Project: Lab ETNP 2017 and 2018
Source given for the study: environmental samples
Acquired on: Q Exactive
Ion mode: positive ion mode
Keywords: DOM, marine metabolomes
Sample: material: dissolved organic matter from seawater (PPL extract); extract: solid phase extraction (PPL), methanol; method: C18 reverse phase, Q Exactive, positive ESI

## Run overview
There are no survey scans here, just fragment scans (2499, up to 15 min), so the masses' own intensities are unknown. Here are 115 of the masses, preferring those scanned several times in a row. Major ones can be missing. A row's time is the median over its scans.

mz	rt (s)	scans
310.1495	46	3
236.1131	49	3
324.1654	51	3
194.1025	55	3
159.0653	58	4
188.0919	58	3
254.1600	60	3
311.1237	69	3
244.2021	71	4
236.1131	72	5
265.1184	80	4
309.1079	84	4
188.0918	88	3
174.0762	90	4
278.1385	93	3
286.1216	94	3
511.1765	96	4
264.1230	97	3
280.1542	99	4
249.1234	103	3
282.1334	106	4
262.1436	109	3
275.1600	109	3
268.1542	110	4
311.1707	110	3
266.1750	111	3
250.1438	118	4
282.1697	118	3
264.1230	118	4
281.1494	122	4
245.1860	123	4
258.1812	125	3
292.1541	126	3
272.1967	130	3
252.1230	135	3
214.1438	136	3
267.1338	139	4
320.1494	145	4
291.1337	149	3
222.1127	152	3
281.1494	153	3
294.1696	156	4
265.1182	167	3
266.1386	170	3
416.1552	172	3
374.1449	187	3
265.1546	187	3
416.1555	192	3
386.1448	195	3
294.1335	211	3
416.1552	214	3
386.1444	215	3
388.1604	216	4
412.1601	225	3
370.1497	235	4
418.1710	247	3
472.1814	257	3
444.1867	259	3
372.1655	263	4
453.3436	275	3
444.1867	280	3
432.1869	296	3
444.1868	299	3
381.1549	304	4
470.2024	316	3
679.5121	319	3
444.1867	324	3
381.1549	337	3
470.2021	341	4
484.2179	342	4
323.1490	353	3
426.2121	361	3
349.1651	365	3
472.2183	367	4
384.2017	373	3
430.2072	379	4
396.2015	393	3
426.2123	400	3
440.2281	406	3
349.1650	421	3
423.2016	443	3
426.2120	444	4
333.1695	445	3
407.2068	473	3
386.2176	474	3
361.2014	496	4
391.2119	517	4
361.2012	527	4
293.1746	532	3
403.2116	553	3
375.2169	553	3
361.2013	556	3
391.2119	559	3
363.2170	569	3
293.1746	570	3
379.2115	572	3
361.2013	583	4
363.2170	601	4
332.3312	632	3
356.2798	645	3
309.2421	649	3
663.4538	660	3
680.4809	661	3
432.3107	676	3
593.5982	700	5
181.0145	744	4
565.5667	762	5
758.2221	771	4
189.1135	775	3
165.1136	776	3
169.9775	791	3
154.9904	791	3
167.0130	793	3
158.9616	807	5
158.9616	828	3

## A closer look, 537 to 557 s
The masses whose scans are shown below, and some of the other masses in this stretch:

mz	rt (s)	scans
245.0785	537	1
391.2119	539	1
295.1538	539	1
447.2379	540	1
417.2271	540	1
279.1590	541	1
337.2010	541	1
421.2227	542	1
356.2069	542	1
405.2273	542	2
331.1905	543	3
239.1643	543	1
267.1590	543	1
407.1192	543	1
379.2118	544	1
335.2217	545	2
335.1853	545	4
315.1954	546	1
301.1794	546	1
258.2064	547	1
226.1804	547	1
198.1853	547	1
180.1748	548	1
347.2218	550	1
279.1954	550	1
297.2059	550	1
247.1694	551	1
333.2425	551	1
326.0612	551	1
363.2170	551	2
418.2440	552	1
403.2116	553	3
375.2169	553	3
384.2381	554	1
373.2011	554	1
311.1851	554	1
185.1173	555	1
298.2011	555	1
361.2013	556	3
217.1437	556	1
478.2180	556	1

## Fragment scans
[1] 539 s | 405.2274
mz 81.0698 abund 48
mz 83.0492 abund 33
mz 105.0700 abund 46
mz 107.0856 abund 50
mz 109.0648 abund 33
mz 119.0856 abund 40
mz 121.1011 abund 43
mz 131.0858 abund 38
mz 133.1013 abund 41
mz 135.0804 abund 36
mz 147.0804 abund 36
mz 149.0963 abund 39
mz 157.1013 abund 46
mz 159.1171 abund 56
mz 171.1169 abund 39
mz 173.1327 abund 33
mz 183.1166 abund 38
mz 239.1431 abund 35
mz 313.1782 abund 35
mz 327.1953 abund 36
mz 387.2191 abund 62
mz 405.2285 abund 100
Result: C23H33O6+; most likely C23H32O6 as [M+H]+. No structure assigned. Confidence 0.83.
Peaks:
m/z 81.0698 C6H9+
m/z 83.0492 C5H7O+
m/z 105.0700 C8H9+
m/z 107.0856 C8H11+
m/z 109.0648 C7H9O+
m/z 119.0856 C9H11+
m/z 121.1011 C9H13+
m/z 131.0858 C10H11+
m/z 135.0804 C9H11O+
m/z 147.0804 C10H11O+
m/z 149.0963 C10H13O+
m/z 157.1013 C12H13+
m/z 159.1171 C12H15+
m/z 171.1169 C13H15+
m/z 173.1327 C13H17+
m/z 183.1166 C14H15+
m/z 239.1431 C17H19O+ (C6H14O5 lost)
m/z 327.1953 C21H27O3+ (C2H6O3 lost)
m/z 405.2285 C23H33O6+ (precursor)
Candidates for C23H32O6 [M+H]+, with the chance of each:
Atranone P, COC1=C(C(C)C)C2CC=C(C)C3OC(=O)CC3C(=O)C(C)CCC2(C)OC1=O: 8%
C=C(C)C1C=CC(C)C(=O)C23CC(C)C(OC(C)=O)C2(C=C(C)C(O)C1OC)O3: 7%
COC1=CC(C)C2CC3OC(=O)CC4(O)C(C)C5CCOC5C(C2(C)C1=O)C34C: 3%
other: 82%

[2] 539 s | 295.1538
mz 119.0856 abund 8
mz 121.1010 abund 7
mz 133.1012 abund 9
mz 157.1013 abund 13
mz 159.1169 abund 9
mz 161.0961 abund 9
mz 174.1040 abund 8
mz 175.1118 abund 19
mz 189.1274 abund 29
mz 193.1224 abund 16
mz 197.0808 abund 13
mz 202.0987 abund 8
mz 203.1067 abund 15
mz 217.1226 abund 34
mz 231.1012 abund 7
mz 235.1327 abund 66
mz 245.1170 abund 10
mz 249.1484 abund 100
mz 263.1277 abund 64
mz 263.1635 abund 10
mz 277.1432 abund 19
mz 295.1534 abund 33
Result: C16H23O5+; most likely C16H22O5 as [M+H]+. No structure assigned. Confidence 0.88.
Peaks:
m/z 119.0856 C9H11+ (C7H12O5 lost)
m/z 121.1010 C9H13+ (C7H10O5 lost)
m/z 157.1013 C12H13+ (C4H10O5 lost)
m/z 159.1169 C12H15+ (C4H8O5 lost)
m/z 161.0961 C11H13O+ (C5H10O4 lost)
m/z 175.1118 C12H15O+ (C4H8O4 lost)
m/z 189.1274 C13H17O+ (C3H6O4 lost)
m/z 193.1224 C12H17O2+ (C4H6O3 lost)
m/z 197.0808 C10H13O4+ (C6H10O lost)
m/z 203.1067 C13H15O2+ (C3H8O3 lost)
m/z 217.1226 C14H17O2+ (C2H6O3 lost)
m/z 231.1012 C14H15O3+
m/z 235.1327 C14H19O3+ (C2H4O2 lost)
m/z 245.1170 C15H17O3+
m/z 249.1484 C15H21O3+ (CH2O2 lost)
m/z 263.1277 C15H19O4+ (CH4O lost)
m/z 277.1432 C16H21O4+ (H2O lost)
m/z 295.1534 C16H23O5+ (precursor)

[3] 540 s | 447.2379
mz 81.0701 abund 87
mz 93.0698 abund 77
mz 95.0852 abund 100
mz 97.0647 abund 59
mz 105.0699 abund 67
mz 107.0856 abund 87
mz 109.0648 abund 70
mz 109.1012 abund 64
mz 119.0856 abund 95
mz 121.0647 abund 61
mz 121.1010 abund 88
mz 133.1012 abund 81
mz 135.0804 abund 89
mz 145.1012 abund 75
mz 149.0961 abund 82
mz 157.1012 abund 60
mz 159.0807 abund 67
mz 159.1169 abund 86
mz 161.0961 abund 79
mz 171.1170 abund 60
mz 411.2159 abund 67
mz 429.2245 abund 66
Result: Tentatively Atranone B, COC1=C(C(C)C)C2CC=C(C)C3OC(C)(O)C4C(=O)OC(=C(C)CCC2(C)OC1=O)C34 or a related isomer (C25H34O7, [M+H]+). Confidence 0.54.
Peaks:
m/z 81.0701 C6H9+
m/z 93.0698 C7H9+
m/z 95.0852 C7H11+
m/z 97.0647 C6H9O+
m/z 105.0699 C8H9+
m/z 107.0856 C8H11+
m/z 109.0648 C7H9O+
m/z 109.1012 C8H13+
m/z 119.0856 C9H11+
m/z 121.0647 C8H9O+
m/z 121.1010 C9H13+
m/z 135.0804 C9H11O+
m/z 149.0961 C10H13O+
m/z 157.1012 C12H13+
m/z 159.0807 C11H11O+
m/z 159.1169 C12H15+
m/z 161.0961 C11H13O+
m/z 171.1170 C13H15+
m/z 411.2159 C25H31O5+ (2 H2O lost)
Candidates for C25H34O7 [M+H]+, with the chance of each:
Atranone B, COC1=C(C(C)C)C2CC=C(C)C3OC(C)(O)C4C(=O)OC(=C(C)CCC2(C)OC1=O)C34: 39%
other: 61%

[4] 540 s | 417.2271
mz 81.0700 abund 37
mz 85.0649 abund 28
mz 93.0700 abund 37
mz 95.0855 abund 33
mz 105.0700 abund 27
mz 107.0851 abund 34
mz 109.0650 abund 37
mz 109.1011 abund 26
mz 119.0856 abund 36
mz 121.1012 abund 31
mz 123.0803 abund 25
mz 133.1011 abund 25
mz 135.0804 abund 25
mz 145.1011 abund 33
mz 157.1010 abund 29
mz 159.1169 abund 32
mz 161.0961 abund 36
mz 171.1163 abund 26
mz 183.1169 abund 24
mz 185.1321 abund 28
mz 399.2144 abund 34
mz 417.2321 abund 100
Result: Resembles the [M+H]+ spectrum of a known compound (CC(=O)OC1CC2(C)C(C(C)=O)CCC2C2CC=C3CC(=O)CCC3(C)C12, m/z 373.2373); the precursor differs by +CO2. 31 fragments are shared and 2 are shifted. That gives C24H32O6 ([M+H]+). Treat the relationship as a lead only.
Peaks:
m/z 81.0700 C6H9+
m/z 85.0649 C5H9O+
m/z 93.0700 C7H9+
m/z 95.0855 C7H11+
m/z 105.0700 C8H9+
m/z 107.0851 C8H11+
m/z 109.0650 C7H9O+
m/z 119.0856 C9H11+
m/z 121.1012 C9H13+
m/z 123.0803 C8H11O+
m/z 157.1010 C12H13+
m/z 159.1169 C12H15+
m/z 161.0961 C11H13O+
m/z 171.1163 C13H15+
m/z 183.1169 C14H15+
m/z 185.1321 C14H17+
m/z 417.2321 C24H33O6+ (precursor)

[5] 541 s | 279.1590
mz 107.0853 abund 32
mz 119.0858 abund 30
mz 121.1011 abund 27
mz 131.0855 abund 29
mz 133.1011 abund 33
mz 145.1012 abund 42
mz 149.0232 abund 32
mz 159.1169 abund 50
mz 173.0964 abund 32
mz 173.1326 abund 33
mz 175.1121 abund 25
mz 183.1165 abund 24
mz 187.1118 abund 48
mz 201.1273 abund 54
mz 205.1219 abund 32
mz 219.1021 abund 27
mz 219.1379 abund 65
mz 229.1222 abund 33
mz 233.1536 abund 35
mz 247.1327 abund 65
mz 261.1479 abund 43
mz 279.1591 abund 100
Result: The ion is C16H23O4+. Confidence 1.00.
Peaks:
m/z 107.0853 C8H11+ (C8H12O4 lost)
m/z 119.0858 C9H11+ (C7H12O4 lost)
m/z 121.1011 C9H13+ (C7H10O4 lost)
m/z 131.0855 C10H11+ (C6H12O4 lost)
m/z 149.0232 C8H5O3+ (C8H18O lost)
m/z 159.1169 C12H15+ (C4H8O4 lost)
m/z 173.0964 C12H13O+ (C4H10O3 lost)
m/z 173.1326 C13H17+ (C3H6O4 lost)
m/z 175.1121 C12H15O+ (C4H8O3 lost)
m/z 183.1165 C14H15+
m/z 187.1118 C13H15O+ (C3H8O3 lost)
m/z 201.1273 C14H17O+ (C2H6O3 lost)
m/z 205.1219 C13H17O2+ (C3H6O2 lost)
m/z 219.1021 C13H15O3+ (C3H8O lost)
m/z 219.1379 C14H19O2+ (C2H4O2 lost)
m/z 229.1222 C15H17O2+
m/z 233.1536 C15H21O2+ (CH2O2 lost)
m/z 247.1327 C15H19O3+ (CH4O lost)
m/z 261.1479 C16H21O3+ (H2O lost)
m/z 279.1591 C16H23O4+ (precursor)

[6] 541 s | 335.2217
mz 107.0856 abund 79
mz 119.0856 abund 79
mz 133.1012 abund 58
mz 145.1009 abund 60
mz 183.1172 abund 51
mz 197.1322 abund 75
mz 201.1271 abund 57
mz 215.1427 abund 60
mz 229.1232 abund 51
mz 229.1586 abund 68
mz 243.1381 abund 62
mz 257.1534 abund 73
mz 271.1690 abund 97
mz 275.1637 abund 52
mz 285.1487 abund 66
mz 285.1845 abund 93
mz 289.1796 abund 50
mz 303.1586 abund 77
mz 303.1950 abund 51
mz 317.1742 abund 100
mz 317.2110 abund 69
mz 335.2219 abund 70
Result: C20H31O4+; most likely C20H30O4 as [M+H]+. No structure assigned. Confidence 0.85.
Peaks:
m/z 107.0856 C8H11+
m/z 119.0856 C9H11+
m/z 183.1172 C14H15+
m/z 201.1271 C14H17O+ (C6H14O3 lost)
m/z 215.1427 C15H19O+ (C5H12O3 lost)
m/z 229.1586 C16H21O+ (C4H10O3 lost)
m/z 257.1534 C17H21O2+
m/z 271.1690 C18H23O2+
m/z 275.1637 C17H23O3+ (C3H8O lost)
m/z 285.1845 C19H25O2+
m/z 289.1796 C18H25O3+ (C2H6O lost)
m/z 303.1950 C19H27O3+ (CH4O lost)
m/z 317.2110 C20H29O3+ (H2O lost)
m/z 335.2219 C20H31O4+ (precursor)

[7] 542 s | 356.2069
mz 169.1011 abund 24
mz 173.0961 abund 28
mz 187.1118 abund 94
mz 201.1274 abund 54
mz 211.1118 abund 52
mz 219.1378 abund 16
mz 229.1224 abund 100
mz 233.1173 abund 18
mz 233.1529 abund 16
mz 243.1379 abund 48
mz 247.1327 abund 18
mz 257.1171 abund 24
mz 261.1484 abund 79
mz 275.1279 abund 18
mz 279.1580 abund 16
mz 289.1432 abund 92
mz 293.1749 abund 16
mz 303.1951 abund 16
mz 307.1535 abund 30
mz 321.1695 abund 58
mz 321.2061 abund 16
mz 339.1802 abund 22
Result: C18H30NO6+; most likely C18H26O6 as [M+NH4]+. No structure assigned. Confidence 0.97.
Peaks:
m/z 169.1011 C13H13+
m/z 173.0961 C12H13O+
m/z 187.1118 C13H15O+
m/z 211.1118 C15H15O+
m/z 219.1378 C14H19O2+ (C4H11NO4 lost)
m/z 229.1224 C15H17O2+
m/z 233.1529 C15H21O2+ (C3H9NO4 lost)
m/z 243.1379 C16H19O2+
m/z 247.1327 C15H19O3+
m/z 257.1171 C16H17O3+
m/z 261.1484 C16H21O3+
m/z 275.1279 C16H19O4+
m/z 279.1580 C16H23O4+ (C2H7NO2 lost)
m/z 289.1432 C17H21O4+
m/z 293.1749 C17H25O4+ (CH5NO2 lost)
m/z 307.1535 C17H23O5+
m/z 321.1695 C18H25O5+ (H2O + NH3 lost)
m/z 339.1802 C18H27O6+ (NH3 lost)

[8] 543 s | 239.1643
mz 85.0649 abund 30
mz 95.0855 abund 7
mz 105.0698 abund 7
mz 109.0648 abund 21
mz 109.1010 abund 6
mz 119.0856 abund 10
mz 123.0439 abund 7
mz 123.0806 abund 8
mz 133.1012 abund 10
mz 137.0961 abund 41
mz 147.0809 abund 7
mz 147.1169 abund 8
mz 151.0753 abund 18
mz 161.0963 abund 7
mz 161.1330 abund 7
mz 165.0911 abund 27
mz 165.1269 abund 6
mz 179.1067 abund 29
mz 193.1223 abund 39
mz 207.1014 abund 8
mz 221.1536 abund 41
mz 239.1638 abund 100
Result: The ion is C14H23O3+. Confidence 1.00.
Peaks:
m/z 85.0649 C5H9O+ (C9H14O2 lost)
m/z 95.0855 C7H11+ (C7H12O3 lost)
m/z 105.0698 C8H9+ (C6H14O3 lost)
m/z 109.0648 C7H9O+ (C7H14O2 lost)
m/z 109.1010 C8H13+ (C6H10O3 lost)
m/z 119.0856 C9H11+ (C5H12O3 lost)
m/z 123.0439 C7H7O2+ (C7H16O lost)
m/z 123.0806 C8H11O+ (C6H12O2 lost)
m/z 137.0961 C9H13O+ (C5H10O2 lost)
m/z 147.1169 C11H15+ (C3H8O3 lost)
m/z 151.0753 C9H11O2+ (C5H12O lost)
m/z 161.0963 C11H13O+
m/z 161.1330 C12H17+ (C2H6O3 lost)
m/z 165.0911 C10H13O2+ (C4H10O lost)
m/z 165.1269 C11H17O+ (C3H6O2 lost)
m/z 179.1067 C11H15O2+ (C3H8O lost)
m/z 193.1223 C12H17O2+ (C2H6O lost)
m/z 221.1536 C14H21O2+ (H2O lost)
m/z 239.1638 C14H23O3+ (precursor)

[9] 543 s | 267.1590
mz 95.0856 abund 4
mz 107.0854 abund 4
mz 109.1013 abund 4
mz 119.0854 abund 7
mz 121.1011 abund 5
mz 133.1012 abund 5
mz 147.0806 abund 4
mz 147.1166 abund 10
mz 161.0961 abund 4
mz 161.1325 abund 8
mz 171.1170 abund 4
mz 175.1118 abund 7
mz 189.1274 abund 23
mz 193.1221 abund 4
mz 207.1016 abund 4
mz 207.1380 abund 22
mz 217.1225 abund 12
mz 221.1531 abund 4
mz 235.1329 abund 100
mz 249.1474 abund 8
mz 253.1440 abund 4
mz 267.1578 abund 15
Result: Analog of Methyl jasmonate (CCC=CCC1C(=O)CCC1CC(=O)OC); mass difference +42.0106, +C2H2O. 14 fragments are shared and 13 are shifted. So [M+H]+ of C15H22O4. The link is tentative.
Peaks:
m/z 95.0856 C7H11+ (C8H12O4 lost)
m/z 107.0854 C8H11+ (C7H12O4 lost)
m/z 109.1013 C8H13+ (C7H10O4 lost)
m/z 119.0854 C9H11+ (C6H12O4 lost)
m/z 121.1011 C9H13+ (C6H10O4 lost)
m/z 147.0806 C10H11O+ (C5H12O3 lost)
m/z 147.1166 C11H15+ (C4H8O4 lost)
m/z 161.0961 C11H13O+ (C4H10O3 lost)
m/z 161.1325 C12H17+ (C3H6O4 lost)
m/z 175.1118 C12H15O+ (C3H8O3 lost)
m/z 189.1274 C13H17O+ (C2H6O3 lost)
m/z 193.1221 C12H17O2+ (C3H6O2 lost)
m/z 207.1016 C12H15O3+ (C3H8O lost)
m/z 207.1380 C13H19O2+ (C2H4O2 lost)
m/z 217.1225 C14H17O2+
m/z 235.1329 C14H19O3+ (CH4O lost)
m/z 267.1578 C15H23O4+ (precursor)

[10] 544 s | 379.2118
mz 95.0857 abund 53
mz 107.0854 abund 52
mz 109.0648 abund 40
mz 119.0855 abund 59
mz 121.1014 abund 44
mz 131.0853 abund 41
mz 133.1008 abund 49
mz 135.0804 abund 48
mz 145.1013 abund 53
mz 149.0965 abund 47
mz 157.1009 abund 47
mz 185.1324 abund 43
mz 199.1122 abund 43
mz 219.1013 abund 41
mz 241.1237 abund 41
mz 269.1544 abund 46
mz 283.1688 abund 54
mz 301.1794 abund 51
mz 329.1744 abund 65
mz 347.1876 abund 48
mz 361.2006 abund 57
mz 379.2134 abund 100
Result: Best ion formula, uncertain: C21H31O6+. Confidence 0.90.
Peaks:
m/z 95.0857 C7H11+
m/z 107.0854 C8H11+
m/z 109.0648 C7H9O+
m/z 119.0855 C9H11+
m/z 121.1014 C9H13+
m/z 131.0853 C10H11+
m/z 135.0804 C9H11O+
m/z 149.0965 C10H13O+
m/z 157.1009 C12H13+
m/z 185.1324 C14H17+ (C7H14O6 lost)
m/z 199.1122 C14H15O+ (C7H16O5 lost)
m/z 219.1013 C13H15O3+ (C8H16O3 lost)
m/z 269.1544 C18H21O2+
m/z 283.1688 C19H23O2+
m/z 301.1794 C19H25O3+ (C2H6O3 lost)
m/z 329.1744 C20H25O4+
m/z 361.2006 C21H29O5+ (H2O lost)
m/z 379.2134 C21H31O6+ (precursor)

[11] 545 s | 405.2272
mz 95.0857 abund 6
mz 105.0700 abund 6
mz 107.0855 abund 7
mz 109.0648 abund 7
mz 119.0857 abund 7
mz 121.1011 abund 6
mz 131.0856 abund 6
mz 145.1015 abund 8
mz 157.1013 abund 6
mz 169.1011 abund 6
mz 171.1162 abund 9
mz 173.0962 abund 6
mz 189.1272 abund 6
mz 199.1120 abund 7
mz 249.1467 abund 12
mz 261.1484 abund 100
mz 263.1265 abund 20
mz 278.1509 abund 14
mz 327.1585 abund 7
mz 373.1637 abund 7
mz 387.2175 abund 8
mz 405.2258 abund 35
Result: The ion is C23H33O6+. Confidence 1.00.
Peaks:
m/z 95.0857 C7H11+
m/z 105.0700 C8H9+
m/z 107.0855 C8H11+
m/z 109.0648 C7H9O+
m/z 119.0857 C9H11+
m/z 121.1011 C9H13+
m/z 131.0856 C10H11+
m/z 157.1013 C12H13+
m/z 169.1011 C13H13+
m/z 171.1162 C13H15+
m/z 173.0962 C12H13O+
m/z 189.1272 C13H17O+
m/z 199.1120 C14H15O+
m/z 261.1484 C16H21O3+ (C7H12O3 lost)
m/z 278.1509 C16H22O4+•
m/z 327.1585 C20H23O4+
m/z 387.2175 C23H31O5+ (H2O lost)
m/z 405.2258 C23H33O6+ (precursor)

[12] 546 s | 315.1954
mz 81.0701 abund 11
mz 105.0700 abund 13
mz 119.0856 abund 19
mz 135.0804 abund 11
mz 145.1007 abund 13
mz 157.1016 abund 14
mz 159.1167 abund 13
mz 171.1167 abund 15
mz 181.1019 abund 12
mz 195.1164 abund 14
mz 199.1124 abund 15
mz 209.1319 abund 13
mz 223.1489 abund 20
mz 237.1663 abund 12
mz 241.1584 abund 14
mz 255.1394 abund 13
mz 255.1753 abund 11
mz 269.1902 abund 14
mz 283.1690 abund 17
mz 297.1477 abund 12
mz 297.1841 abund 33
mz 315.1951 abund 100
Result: The ion is C20H27O3+. Confidence 0.99.
Peaks:
m/z 81.0701 C6H9+
m/z 105.0700 C8H9+
m/z 119.0856 C9H11+ (C11H16O3 lost)
m/z 135.0804 C9H11O+ (C11H16O2 lost)
m/z 157.1016 C12H13+ (C8H14O3 lost)
m/z 159.1167 C12H15+ (C8H12O3 lost)
m/z 171.1167 C13H15+ (C7H12O3 lost)
m/z 181.1019 C14H13+ (C6H14O3 lost)
m/z 195.1164 C15H15+ (C5H12O3 lost)
m/z 199.1124 C14H15O+ (C6H12O2 lost)
m/z 209.1319 C16H17+ (C4H10O3 lost)
m/z 223.1489 C17H19+ (C3H8O3 lost)
m/z 241.1584 C17H21O+ (C3H6O2 lost)
m/z 255.1753 C18H23O+ (C2H4O2 lost)
m/z 269.1902 C19H25O+ (CH2O2 lost)
m/z 283.1690 C19H23O2+ (CH4O lost)
m/z 297.1841 C20H25O2+ (H2O lost)
m/z 315.1951 C20H27O3+ (precursor)

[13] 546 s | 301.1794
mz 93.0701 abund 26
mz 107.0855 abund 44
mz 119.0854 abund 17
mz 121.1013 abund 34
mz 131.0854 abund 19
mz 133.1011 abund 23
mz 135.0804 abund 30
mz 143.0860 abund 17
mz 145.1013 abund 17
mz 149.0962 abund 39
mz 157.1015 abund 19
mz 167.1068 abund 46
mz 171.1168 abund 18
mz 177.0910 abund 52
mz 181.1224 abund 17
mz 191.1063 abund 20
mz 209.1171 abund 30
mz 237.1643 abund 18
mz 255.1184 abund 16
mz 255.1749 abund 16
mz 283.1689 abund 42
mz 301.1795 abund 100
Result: The ion is C19H25O3+. Confidence 1.00.
Peaks:
m/z 93.0701 C7H9+
m/z 107.0855 C8H11+ (C11H14O3 lost)
m/z 119.0854 C9H11+ (C10H14O3 lost)
m/z 121.1013 C9H13+ (C10H12O3 lost)
m/z 131.0854 C10H11+ (C9H14O3 lost)
m/z 135.0804 C9H11O+ (C10H14O2 lost)
m/z 143.0860 C11H11+ (C8H14O3 lost)
m/z 149.0962 C10H13O+ (C9H12O2 lost)
m/z 157.1015 C12H13+ (C7H12O3 lost)
m/z 167.1068 C10H15O2+ (C9H10O lost)
m/z 171.1168 C13H15+ (C6H10O3 lost)
m/z 177.0910 C11H13O2+ (C8H12O lost)
m/z 181.1224 C11H17O2+ (C8H8O lost)
m/z 191.1063 C12H15O2+ (C7H10O lost)
m/z 209.1171 C12H17O3+ (C7H8 lost)
m/z 237.1643 C18H21+ (CH2O2 + H2O lost)
m/z 255.1749 C18H23O+ (CH2O2 lost)
m/z 283.1689 C19H23O2+ (H2O lost)
m/z 301.1795 C19H25O3+ (precursor)

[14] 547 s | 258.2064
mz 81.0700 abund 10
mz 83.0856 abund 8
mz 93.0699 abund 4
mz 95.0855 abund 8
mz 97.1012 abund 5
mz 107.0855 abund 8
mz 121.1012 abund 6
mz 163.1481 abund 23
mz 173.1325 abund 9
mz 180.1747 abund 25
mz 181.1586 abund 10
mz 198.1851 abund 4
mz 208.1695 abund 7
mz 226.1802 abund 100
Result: C14H28NO3+; most likely C14H27NO3 as [M+H]+. No structure assigned. Confidence 0.99. Likely class: Fatty Acyls.
Peaks:
m/z 81.0700 C6H9+ (C8H19NO3 lost)
m/z 83.0856 C6H11+ (C8H17NO3 lost)
m/z 95.0855 C7H11+ (C7H17NO3 lost)
m/z 97.1012 C7H13+ (C7H15NO3 lost)
m/z 107.0855 C8H11+
m/z 121.1012 C9H13+
m/z 163.1481 C12H19+
m/z 173.1325 C13H17+
m/z 180.1747 C12H22N+ (C2H6O3 lost)
m/z 181.1586 C12H21O+ (C2H7NO2 lost)
m/z 198.1851 C12H24NO+ (C2H4O2 lost)
m/z 208.1695 C13H22NO+
m/z 226.1802 C13H24NO2+ (CH4O lost)
Candidates for C14H27NO3 [M+H]+, with the chance of each:
COC(=O)CCCCCCCCCCCC(N)=O (in silico): 9%
14-amino-14-oxotetradecanoic acid, NC(=O)CCCCCCCCCCCCC(=O)O (in silico): 3%
other: 88%

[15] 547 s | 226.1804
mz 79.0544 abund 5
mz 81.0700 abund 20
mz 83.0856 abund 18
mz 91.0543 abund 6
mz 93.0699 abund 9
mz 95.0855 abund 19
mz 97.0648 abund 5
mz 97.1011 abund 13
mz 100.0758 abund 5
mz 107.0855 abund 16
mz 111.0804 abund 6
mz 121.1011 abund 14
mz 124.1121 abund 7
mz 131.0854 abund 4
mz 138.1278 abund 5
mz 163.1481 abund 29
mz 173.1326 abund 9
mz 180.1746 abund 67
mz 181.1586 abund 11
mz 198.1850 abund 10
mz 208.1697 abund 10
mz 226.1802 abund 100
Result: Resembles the [M+H-H2O]+ spectrum of Brassylic acid (O=C(O)CCCCCCCCCCCC(=O)O, m/z 227.1642); the precursor differs by +HN -O. (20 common, 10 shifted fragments) That gives C13H24NO2+. Most simply O replaced by NH (such as acid to amide), position undetermined. The formula is firmer than the structure.
Peaks:
m/z 79.0544 C6H7+ (C7H17NO2 lost)
m/z 81.0700 C6H9+ (C7H15NO2 lost)
m/z 83.0856 C6H11+ (C7H13NO2 lost)
m/z 91.0543 C7H7+
m/z 93.0699 C7H9+ (C6H15NO2 lost)
m/z 95.0855 C7H11+ (C6H13NO2 lost)
m/z 97.0648 C6H9O+ (C7H15NO lost)
m/z 97.1011 C7H13+ (C6H11NO2 lost)
m/z 100.0758 C5H10NO+ (C8H14O lost)
m/z 107.0855 C8H11+ (C5H13NO2 lost)
m/z 111.0804 C7H11O+ (C6H13NO lost)
m/z 121.1011 C9H13+ (C4H11NO2 lost)
m/z 124.1121 C8H14N+ (C5H10O2 lost)
m/z 131.0854 C10H11+
m/z 138.1278 C9H16N+ (C4H8O2 lost)
m/z 163.1481 C12H19+ (CH5NO2 lost)
m/z 173.1326 C13H17+ (2 H2O + NH3 lost)
m/z 180.1746 C12H22N+ (CH2O2 lost)
m/z 181.1586 C12H21O+ (CH3NO lost)
m/z 208.1697 C13H22NO+ (H2O lost)
m/z 226.1802 C13H24NO2+ (precursor)

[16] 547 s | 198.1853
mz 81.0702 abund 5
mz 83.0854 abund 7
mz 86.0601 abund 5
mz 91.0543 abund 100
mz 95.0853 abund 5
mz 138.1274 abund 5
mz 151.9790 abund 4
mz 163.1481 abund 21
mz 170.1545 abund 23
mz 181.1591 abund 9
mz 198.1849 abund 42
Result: C12H24NO+; most likely C12H23NO as [M+H]+. No structure assigned. Confidence 0.90.
Peaks:
m/z 81.0702 C6H9+ (C6H15NO lost)
m/z 83.0854 C6H11+ (C6H13NO lost)
m/z 86.0601 C4H8NO+ (C8H16 lost)
m/z 91.0543 C7H7+
m/z 95.0853 C7H11+ (C5H13NO lost)
m/z 138.1274 C9H16N+ (C3H8O lost)
m/z 163.1481 C12H19+ (H2O + NH3 lost)
m/z 170.1545 C10H20NO+ (C2H4 lost)
m/z 181.1591 C12H21O+ (NH3 lost)
m/z 198.1849 C12H24NO+ (precursor)

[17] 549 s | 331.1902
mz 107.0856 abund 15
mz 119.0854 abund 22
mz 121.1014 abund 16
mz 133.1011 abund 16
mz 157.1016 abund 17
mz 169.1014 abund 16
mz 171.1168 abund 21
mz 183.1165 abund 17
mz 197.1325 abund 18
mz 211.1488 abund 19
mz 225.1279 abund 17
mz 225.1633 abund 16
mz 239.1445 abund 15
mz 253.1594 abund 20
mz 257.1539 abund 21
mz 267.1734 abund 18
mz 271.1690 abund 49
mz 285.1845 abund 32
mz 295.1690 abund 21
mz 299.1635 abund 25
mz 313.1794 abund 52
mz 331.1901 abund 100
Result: The ion is C20H27O4+. Confidence 1.00.
Peaks:
m/z 107.0856 C8H11+
m/z 119.0854 C9H11+
m/z 121.1014 C9H13+
m/z 157.1016 C12H13+ (C8H14O4 lost)
m/z 169.1014 C13H13+ (C7H14O4 lost)
m/z 171.1168 C13H15+ (C7H12O4 lost)
m/z 183.1165 C14H15+ (C6H12O4 lost)
m/z 197.1325 C15H17+ (C5H10O4 lost)
m/z 211.1488 C16H19+ (C4H8O4 lost)
m/z 225.1279 C16H17O+ (C4H10O3 lost)
m/z 225.1633 C17H21+ (C3H6O4 lost)
m/z 253.1594 C18H21O+ (C2H6O3 lost)
m/z 257.1539 C17H21O2+ (C3H6O2 lost)
m/z 267.1734 C19H23O+ (CH2O2 + H2O lost)
m/z 271.1690 C18H23O2+ (C2H4O2 lost)
m/z 285.1845 C19H25O2+ (CH2O2 lost)
m/z 295.1690 C20H23O2+ (2 H2O lost)
m/z 299.1635 C19H23O3+ (CH4O lost)
m/z 313.1794 C20H25O3+ (H2O lost)
m/z 331.1901 C20H27O4+ (precursor)

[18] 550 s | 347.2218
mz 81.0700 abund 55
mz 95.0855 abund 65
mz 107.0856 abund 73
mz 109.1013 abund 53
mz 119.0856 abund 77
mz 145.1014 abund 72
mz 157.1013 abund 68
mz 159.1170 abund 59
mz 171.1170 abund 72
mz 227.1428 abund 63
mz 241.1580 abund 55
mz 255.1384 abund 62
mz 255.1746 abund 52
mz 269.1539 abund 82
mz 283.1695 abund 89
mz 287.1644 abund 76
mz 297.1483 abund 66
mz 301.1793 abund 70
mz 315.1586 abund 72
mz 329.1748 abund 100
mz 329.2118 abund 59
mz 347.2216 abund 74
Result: Best ion formula, uncertain: C21H31O4+. This ion alone may not settle the call. Confidence 0.89.
Peaks:
m/z 81.0700 C6H9+
m/z 95.0855 C7H11+
m/z 107.0856 C8H11+
m/z 109.1013 C8H13+
m/z 119.0856 C9H11+
m/z 157.1013 C12H13+ (C9H18O4 lost)
m/z 159.1170 C12H15+ (C9H16O4 lost)
m/z 171.1170 C13H15+ (C8H16O4 lost)
m/z 227.1428 C16H19O+ (C5H12O3 lost)
m/z 241.1580 C17H21O+ (C4H10O3 lost)
m/z 255.1746 C18H23O+ (C3H8O3 lost)
m/z 269.1539 C18H21O2+
m/z 283.1695 C19H23O2+
m/z 287.1644 C18H23O3+ (C3H8O lost)
m/z 301.1793 C19H25O3+ (C2H6O lost)
m/z 329.2118 C21H29O3+ (H2O lost)
m/z 347.2216 C21H31O4+ (precursor)

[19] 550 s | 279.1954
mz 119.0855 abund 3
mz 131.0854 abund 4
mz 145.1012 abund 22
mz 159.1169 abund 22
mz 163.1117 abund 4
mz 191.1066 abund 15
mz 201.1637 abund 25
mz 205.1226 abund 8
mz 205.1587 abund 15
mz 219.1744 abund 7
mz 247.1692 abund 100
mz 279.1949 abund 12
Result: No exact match. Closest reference: Methyl jasmonate, CCC=CCC1C(=O)CCC1CC(=O)OC ([M+H]+ 225.1485), shifted by +54.0470 (+C4H6). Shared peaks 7, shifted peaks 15. So [M+H]+ of C17H26O3. The link is tentative.
Peaks:
m/z 119.0855 C9H11+ (C8H16O3 lost)
m/z 131.0854 C10H11+ (C7H16O3 lost)
m/z 159.1169 C12H15+ (C5H12O3 lost)
m/z 163.1117 C11H15O+ (C6H12O2 lost)
m/z 191.1066 C12H15O2+ (C5H12O lost)
m/z 201.1637 C15H21+ (C2H6O3 lost)
m/z 205.1226 C13H17O2+ (C4H10O lost)
m/z 205.1587 C14H21O+ (C3H6O2 lost)
m/z 219.1744 C15H23O+ (C2H4O2 lost)
m/z 247.1692 C16H23O2+ (CH4O lost)
m/z 279.1949 C17H27O3+ (precursor)

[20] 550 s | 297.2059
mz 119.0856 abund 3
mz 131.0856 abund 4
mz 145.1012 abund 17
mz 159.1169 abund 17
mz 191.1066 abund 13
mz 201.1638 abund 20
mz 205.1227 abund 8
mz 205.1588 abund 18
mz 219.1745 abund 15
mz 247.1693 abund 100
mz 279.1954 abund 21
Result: The ion is C17H29O4+. Confidence 1.00.
Peaks:
m/z 159.1169 C12H15+
m/z 201.1638 C15H21+
m/z 205.1588 C14H21O+ (C3H8O3 lost)
m/z 219.1745 C15H23O+ (C2H6O3 lost)
m/z 247.1693 C16H23O2+
m/z 279.1954 C17H27O3+ (H2O lost)

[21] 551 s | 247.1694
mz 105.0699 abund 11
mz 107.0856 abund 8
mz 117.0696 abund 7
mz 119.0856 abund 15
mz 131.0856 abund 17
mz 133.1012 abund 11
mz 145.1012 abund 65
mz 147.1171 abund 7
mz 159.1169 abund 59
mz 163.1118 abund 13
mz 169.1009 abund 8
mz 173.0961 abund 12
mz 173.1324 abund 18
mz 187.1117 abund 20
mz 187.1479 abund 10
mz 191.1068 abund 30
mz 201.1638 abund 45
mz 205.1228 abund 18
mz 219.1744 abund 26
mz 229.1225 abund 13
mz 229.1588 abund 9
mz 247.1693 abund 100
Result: The ion is C16H23O2+. Confidence 1.00.
Peaks:
m/z 105.0699 C8H9+ (C8H14O2 lost)
m/z 107.0856 C8H11+ (C8H12O2 lost)
m/z 117.0696 C9H9+ (C7H14O2 lost)
m/z 119.0856 C9H11+ (C7H12O2 lost)
m/z 131.0856 C10H11+ (C6H12O2 lost)
m/z 147.1171 C11H15+ (C5H8O2 lost)
m/z 159.1169 C12H15+ (C4H8O2 lost)
m/z 163.1118 C11H15O+ (C5H8O lost)
m/z 169.1009 C13H13+
m/z 173.0961 C12H13O+ (C4H10O lost)
m/z 173.1324 C13H17+ (C3H6O2 lost)
m/z 187.1117 C13H15O+ (C3H8O lost)
m/z 187.1479 C14H19+ (C2H4O2 lost)
m/z 191.1068 C12H15O2+ (C4H8 lost)
m/z 201.1638 C15H21+ (CH2O2 lost)
m/z 205.1228 C13H17O2+ (C3H6 lost)
m/z 219.1744 C15H23O+ (CO lost)
m/z 229.1588 C16H21O+ (H2O lost)
m/z 247.1693 C16H23O2+ (precursor)

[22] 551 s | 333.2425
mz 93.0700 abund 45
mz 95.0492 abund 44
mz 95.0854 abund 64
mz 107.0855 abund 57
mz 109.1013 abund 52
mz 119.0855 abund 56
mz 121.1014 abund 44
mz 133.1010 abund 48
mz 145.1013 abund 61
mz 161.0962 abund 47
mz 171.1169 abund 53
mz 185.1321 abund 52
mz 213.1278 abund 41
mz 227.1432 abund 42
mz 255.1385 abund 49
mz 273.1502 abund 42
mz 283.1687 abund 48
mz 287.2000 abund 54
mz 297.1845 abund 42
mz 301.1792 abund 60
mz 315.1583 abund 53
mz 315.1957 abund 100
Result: The ion is C21H33O3+. Confidence 0.99.
Peaks:
m/z 93.0700 C7H9+
m/z 95.0492 C6H7O+
m/z 95.0854 C7H11+
m/z 107.0855 C8H11+
m/z 109.1013 C8H13+
m/z 119.0855 C9H11+
m/z 121.1014 C9H13+
m/z 161.0962 C11H13O+ (C10H20O2 lost)
m/z 171.1169 C13H15+ (C8H18O3 lost)
m/z 185.1321 C14H17+ (C7H16O3 lost)
m/z 287.2000 C19H27O2+ (C2H6O lost)

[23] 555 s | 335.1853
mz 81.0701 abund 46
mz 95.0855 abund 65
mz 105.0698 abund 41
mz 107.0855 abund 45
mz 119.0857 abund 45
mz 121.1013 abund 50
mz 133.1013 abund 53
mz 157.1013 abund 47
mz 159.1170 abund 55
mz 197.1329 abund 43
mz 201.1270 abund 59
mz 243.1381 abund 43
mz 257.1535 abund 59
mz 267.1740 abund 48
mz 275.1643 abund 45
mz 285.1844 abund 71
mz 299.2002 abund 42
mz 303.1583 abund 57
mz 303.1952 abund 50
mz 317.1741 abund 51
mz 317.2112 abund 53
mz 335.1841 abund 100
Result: The ion is C19H27O5+. Confidence 1.00.
Peaks:
m/z 81.0701 C6H9+
m/z 95.0855 C7H11+
m/z 105.0698 C8H9+
m/z 107.0855 C8H11+
m/z 119.0857 C9H11+
m/z 121.1013 C9H13+
m/z 157.1013 C12H13+ (C7H14O5 lost)
m/z 159.1170 C12H15+ (C7H12O5 lost)
m/z 197.1329 C15H17+ (C4H10O5 lost)
m/z 201.1270 C14H17O+ (C5H10O4 lost)
m/z 243.1381 C16H19O2+ (C3H8O3 lost)
m/z 257.1535 C17H21O2+ (C2H6O3 lost)
m/z 275.1643 C17H23O3+ (C2H4O2 lost)
m/z 303.1583 C18H23O4+ (CH4O lost)
m/z 317.1741 C19H25O4+ (H2O lost)
m/z 335.1841 C19H27O5+ (precursor)

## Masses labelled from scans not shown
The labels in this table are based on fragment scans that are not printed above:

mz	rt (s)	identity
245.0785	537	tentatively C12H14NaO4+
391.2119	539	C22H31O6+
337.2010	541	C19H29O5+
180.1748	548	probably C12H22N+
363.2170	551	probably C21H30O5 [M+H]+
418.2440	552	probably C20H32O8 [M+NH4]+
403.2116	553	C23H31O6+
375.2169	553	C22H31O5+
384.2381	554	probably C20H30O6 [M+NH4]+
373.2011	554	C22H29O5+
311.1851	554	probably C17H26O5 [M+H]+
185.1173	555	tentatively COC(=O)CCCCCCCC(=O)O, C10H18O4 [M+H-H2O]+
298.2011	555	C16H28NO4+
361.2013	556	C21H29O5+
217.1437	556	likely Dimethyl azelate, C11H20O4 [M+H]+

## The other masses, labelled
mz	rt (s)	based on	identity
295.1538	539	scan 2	probably C16H22O5 [M+H]+
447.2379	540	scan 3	tentatively Atranone B or an isomer, C25H34O7 [M+H]+
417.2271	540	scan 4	probably C24H32O6 [M+H]+
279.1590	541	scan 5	C16H23O4+
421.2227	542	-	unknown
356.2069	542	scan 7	probably C18H26O6 [M+NH4]+
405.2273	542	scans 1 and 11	probably C23H32O6 [M+H]+
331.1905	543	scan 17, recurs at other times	C20H27O4+ (perhaps background, or a peak's tail)
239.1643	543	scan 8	C14H23O3+
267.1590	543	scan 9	probably C15H22O4 [M+H]+
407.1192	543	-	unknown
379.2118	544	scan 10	tentatively C21H31O6+
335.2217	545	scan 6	probably C20H30O4 [M+H]+
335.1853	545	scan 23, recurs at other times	C19H27O5+ (perhaps background, or a peak's tail)
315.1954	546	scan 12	C20H27O3+
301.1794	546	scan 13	C19H25O3+
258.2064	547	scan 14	probably C14H27NO3 [M+H]+
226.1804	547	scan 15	C13H24NO2+
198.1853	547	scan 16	probably C12H23NO [M+H]+
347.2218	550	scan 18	tentatively C21H31O4+
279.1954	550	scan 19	probably C17H26O3 [M+H]+
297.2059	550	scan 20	C17H29O4+
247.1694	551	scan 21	C16H23O2+
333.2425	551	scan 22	C21H33O3+
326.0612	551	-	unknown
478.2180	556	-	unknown